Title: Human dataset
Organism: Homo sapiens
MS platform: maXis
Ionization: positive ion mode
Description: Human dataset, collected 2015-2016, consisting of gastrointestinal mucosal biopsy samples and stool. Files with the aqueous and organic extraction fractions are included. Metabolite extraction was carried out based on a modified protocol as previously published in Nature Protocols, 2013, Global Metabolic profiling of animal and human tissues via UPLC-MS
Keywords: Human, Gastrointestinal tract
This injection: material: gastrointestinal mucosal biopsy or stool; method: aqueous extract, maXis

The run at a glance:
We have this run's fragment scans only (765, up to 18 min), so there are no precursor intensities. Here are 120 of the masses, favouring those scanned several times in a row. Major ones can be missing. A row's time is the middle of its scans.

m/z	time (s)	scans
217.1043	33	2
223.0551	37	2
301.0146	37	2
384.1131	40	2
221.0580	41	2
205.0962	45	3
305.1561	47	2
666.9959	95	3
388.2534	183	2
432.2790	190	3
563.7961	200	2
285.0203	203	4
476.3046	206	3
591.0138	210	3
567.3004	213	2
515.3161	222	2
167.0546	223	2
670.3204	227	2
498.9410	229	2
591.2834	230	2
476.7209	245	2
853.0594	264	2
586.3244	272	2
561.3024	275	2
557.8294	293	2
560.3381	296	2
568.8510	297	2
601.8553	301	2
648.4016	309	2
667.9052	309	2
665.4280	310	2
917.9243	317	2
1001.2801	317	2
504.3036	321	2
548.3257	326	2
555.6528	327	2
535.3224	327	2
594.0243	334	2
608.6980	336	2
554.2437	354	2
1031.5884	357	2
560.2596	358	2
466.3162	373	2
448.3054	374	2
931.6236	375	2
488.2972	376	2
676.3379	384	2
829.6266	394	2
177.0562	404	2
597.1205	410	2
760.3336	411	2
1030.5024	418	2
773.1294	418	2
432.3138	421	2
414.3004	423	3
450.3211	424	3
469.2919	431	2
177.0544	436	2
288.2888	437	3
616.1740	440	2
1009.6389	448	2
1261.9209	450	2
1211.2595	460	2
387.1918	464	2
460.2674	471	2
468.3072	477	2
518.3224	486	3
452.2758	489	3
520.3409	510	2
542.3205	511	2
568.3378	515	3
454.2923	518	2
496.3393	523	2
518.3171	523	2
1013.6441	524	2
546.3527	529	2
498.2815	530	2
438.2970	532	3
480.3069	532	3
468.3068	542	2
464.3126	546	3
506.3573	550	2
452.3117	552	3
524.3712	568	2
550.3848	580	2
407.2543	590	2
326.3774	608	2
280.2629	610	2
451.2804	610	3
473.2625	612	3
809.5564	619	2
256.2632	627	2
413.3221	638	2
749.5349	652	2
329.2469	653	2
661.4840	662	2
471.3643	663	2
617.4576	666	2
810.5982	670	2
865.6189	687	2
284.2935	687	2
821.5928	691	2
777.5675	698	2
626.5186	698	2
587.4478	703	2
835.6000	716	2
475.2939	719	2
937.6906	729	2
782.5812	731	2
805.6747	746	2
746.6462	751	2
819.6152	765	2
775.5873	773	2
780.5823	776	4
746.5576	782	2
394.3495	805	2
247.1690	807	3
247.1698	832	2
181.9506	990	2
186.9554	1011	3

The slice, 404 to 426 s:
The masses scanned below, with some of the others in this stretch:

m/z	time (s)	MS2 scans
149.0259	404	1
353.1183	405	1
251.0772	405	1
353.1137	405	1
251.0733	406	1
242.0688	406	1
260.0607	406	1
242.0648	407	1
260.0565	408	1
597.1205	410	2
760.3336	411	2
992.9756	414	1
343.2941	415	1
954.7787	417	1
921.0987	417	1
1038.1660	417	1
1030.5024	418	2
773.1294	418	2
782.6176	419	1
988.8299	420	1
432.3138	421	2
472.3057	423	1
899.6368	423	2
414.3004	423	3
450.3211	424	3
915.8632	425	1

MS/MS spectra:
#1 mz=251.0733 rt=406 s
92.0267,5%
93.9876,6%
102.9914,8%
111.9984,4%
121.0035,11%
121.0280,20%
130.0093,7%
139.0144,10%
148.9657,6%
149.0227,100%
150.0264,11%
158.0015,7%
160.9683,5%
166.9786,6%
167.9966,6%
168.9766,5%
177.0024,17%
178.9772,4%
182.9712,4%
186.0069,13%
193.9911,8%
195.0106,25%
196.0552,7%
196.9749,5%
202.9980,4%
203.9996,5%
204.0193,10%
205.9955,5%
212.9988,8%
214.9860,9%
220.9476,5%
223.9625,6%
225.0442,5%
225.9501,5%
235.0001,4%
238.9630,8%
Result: Mass differences fit C4H8 to 195.0106. Formula candidates: C13H15O3S+ 0.22.

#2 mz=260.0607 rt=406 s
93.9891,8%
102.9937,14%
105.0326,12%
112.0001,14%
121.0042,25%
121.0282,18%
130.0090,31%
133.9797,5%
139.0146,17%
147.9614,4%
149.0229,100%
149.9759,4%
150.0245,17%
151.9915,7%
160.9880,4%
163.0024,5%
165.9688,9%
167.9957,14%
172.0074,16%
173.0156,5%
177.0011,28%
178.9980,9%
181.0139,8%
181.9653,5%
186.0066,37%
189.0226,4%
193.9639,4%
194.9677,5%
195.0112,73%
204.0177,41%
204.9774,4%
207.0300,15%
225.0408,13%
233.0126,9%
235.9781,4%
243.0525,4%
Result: Probably not a sample metabolite as such: calcium adduct ion, CaC7H16N4O2S+.

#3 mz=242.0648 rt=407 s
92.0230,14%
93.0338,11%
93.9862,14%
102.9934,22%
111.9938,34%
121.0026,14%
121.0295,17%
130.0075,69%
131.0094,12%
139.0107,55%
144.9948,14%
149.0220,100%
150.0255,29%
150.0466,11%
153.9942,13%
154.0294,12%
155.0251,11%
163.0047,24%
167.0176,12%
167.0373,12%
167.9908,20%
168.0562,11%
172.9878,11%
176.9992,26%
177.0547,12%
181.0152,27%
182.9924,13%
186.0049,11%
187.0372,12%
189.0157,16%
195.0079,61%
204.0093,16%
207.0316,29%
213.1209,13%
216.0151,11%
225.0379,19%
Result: Tentative composition C10H12NO6+. Some main peaks are unassigned, so the spectrum may be mixed.

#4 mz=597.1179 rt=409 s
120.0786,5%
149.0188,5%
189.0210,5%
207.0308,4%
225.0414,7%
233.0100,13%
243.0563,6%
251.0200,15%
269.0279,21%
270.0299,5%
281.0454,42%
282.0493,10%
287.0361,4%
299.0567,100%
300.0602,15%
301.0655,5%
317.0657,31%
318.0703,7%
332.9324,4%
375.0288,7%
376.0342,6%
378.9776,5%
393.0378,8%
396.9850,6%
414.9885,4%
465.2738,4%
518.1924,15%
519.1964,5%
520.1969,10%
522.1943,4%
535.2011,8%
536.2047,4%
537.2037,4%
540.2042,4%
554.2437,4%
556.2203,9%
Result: Likely siloxane background ion. This scan alone may not settle the call.

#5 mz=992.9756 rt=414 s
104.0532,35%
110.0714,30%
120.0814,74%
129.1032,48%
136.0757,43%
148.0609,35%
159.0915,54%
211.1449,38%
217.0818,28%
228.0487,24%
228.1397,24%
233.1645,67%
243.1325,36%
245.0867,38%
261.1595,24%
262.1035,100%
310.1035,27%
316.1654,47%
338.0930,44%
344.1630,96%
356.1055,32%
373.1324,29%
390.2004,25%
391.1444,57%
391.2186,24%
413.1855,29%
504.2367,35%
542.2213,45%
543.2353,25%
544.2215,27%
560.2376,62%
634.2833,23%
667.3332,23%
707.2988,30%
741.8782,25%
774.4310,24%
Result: Small ions: 136.0757 C8H10NO+, 120.0814 C8H10N+. Possible markers: 136.0757 (tyrosine immonium), 120.0814 (phenylalanine immonium).

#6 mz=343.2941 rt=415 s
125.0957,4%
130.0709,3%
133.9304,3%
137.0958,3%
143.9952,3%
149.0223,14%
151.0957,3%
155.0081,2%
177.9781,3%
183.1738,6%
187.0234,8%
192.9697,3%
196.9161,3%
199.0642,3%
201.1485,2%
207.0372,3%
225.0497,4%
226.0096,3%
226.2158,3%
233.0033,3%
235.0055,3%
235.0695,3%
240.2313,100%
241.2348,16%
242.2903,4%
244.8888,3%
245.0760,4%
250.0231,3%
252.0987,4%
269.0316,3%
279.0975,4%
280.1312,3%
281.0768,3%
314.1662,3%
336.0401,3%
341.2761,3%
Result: Tentative composition C19H39N2O3+.
Peak formulas, by exact mass:
  240.2313 = C15H30NO+ (loss of C4H9NO2)
  183.1738 = C12H23O+ (loss of C7H16N2O2)

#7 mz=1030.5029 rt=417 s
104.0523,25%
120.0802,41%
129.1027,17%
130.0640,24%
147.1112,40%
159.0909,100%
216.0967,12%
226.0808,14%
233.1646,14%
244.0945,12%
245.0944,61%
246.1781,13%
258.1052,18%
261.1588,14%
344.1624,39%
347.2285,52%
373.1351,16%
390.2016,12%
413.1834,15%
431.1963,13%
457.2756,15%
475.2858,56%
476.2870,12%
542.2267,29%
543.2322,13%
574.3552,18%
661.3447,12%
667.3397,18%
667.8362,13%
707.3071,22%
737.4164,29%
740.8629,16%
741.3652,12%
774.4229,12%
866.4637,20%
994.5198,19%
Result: Mass differences fit HCl to 994.5198. Small ions: 159.0909 C10H11N2+, 147.1112 C6H15N2O2+, 129.1027 C6H13N2O+, 120.0802 C8H10N+. Possible markers: 159.0909 (tryptophan immonium), 120.0802 (phenylalanine immonium).

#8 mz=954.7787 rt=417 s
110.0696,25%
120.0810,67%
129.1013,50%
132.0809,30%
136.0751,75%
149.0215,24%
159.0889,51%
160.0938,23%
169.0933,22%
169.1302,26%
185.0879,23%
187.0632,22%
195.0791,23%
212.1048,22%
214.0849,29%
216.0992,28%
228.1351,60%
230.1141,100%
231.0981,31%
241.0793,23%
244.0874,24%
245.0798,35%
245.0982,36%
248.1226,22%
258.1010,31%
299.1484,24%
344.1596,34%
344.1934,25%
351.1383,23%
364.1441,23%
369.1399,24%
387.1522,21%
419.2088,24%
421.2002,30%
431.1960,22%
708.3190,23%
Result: Small ions: 132.0809 C9H10N+, 120.0810 C8H10N+. Possible markers: 120.0810 (phenylalanine immonium).

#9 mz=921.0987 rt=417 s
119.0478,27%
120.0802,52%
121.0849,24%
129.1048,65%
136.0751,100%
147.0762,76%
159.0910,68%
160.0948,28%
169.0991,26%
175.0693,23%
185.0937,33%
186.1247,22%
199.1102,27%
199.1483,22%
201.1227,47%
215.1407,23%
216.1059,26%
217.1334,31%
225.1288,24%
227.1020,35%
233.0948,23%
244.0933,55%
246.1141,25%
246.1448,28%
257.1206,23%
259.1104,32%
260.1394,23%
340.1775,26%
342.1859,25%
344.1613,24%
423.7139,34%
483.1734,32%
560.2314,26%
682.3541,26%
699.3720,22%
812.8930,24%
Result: Small ions: 159.0910 C10H11N2+, 120.0802 C8H10N+. Possible markers: 159.0910 (tryptophan immonium), 120.0802 (phenylalanine immonium).

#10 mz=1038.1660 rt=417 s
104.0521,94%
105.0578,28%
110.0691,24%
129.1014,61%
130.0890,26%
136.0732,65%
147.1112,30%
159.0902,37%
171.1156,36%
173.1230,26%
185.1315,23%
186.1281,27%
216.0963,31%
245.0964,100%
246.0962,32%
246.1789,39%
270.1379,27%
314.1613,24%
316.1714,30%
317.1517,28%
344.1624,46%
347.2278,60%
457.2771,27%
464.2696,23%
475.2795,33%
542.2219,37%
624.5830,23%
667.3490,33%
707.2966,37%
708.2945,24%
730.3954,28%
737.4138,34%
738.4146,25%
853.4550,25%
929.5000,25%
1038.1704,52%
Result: Small ions: 147.1112 C6H15N2O2+.

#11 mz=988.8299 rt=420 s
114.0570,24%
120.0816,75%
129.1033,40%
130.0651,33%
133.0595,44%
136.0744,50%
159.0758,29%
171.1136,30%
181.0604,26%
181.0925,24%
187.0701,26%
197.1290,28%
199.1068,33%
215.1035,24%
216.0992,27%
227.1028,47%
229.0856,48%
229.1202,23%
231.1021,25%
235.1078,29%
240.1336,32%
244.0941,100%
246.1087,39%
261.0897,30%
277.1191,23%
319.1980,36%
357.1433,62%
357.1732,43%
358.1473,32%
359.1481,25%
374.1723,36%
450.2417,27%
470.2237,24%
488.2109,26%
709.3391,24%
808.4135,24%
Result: Tentative composition C64H110NO6+.

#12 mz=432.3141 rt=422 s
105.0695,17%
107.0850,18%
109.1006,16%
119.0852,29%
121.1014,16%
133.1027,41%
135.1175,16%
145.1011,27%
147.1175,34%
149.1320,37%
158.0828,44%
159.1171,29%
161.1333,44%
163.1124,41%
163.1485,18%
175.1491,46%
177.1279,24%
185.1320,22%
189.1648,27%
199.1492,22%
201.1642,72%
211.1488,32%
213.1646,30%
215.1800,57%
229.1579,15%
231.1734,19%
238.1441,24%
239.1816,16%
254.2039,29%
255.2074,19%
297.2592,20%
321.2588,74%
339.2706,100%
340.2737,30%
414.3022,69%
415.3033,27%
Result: Mass differences fit H2O to 414.3022. Small ions: 163.1485 C12H19+, 159.1171 C12H15+, 149.1320 C11H17+, 145.1011 C11H13+, 121.1014 C9H13+, 119.0852 C9H11+, 109.1006 C8H13+, 107.0850 C8H11+, 105.0695 C8H9+.

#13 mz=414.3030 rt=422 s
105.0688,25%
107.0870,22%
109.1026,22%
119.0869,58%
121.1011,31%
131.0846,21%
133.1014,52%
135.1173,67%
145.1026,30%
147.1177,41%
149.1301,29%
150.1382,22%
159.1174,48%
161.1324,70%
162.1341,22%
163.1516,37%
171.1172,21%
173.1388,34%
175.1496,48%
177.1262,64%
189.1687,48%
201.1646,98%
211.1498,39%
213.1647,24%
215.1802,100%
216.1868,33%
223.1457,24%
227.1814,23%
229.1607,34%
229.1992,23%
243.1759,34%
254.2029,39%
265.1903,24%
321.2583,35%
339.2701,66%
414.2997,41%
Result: Mass differences fit C2H5NO2 to 339.2701. Small ions: 171.1172 C13H15+, 161.1324 C12H17+, 159.1174 C12H15+, 135.1173 C10H15+, 133.1014 C10H13+, 131.0846 C10H11+, 121.1011 C9H13+.

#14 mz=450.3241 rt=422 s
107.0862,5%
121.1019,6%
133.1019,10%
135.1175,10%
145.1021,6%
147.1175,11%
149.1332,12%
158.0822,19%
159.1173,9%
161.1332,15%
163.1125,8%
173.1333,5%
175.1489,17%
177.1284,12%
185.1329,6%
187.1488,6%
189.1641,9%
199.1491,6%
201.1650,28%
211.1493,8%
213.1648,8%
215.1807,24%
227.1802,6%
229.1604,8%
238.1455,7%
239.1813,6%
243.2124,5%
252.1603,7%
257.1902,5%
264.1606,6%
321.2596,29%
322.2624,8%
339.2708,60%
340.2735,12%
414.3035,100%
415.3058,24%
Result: Ion formula C26H44NO5+; adduct and structure open. This scan alone may not settle the call.

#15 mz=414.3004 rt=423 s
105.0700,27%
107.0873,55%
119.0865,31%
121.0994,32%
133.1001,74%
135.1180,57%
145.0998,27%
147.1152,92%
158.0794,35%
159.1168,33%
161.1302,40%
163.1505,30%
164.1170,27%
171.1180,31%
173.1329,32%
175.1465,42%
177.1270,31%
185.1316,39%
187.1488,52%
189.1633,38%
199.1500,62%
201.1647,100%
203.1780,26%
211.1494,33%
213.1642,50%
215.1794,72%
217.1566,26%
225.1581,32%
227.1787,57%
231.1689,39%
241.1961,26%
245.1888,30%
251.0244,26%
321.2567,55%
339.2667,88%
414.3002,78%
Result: Ion formula C26H40NO3+; adduct and structure open. This scan alone may not settle the call.
Peak formulas, by exact mass:
  414.3002 = C26H40NO3+ (precursor)
  339.2667 = C24H35O+ (loss of C2H5NO2)
  321.2567 = C24H33+ (loss of C2H7NO3)
  245.1888 = C17H25O+ (loss of C9H15NO2)
  227.1787 = C17H23+ (loss of C9H17NO3)
  217.1566 = C15H21O+ (loss of C11H19NO2)
  215.1794 = C16H23+ (loss of C10H17NO3)
  213.1642 = C16H21+
  203.1780 = C15H23+
  189.1633 = C14H21+
  185.1316 = C14H17+
  177.1270 = C12H17O+
  175.1465 = C13H19+
  173.1329 = C13H17+
  159.1168 = C12H15+
  147.1152 = C11H15+
  145.0998 = C11H13+
  133.1001 = C10H13+
  105.0700 = C8H9+

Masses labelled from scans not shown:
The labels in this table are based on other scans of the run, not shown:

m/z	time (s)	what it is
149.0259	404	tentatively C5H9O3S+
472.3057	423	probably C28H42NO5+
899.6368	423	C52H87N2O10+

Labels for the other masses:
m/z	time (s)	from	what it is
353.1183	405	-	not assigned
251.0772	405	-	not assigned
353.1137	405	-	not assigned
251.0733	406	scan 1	not assigned
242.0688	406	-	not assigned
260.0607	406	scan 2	probably a calcium adduct ion
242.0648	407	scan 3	tentatively C10H12NO6+ (the spectrum may be mixed)
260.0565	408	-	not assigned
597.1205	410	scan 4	probably a siloxane background ion
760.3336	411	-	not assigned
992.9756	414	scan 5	not assigned
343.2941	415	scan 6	tentatively C19H39N2O3+
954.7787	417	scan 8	not assigned
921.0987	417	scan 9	not assigned
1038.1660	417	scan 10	not assigned
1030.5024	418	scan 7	not assigned
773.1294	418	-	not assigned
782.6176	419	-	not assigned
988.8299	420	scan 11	tentatively C64H110NO6+
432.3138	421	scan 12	not assigned
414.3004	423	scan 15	probably C26H40NO3+
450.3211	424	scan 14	probably C26H44NO5+
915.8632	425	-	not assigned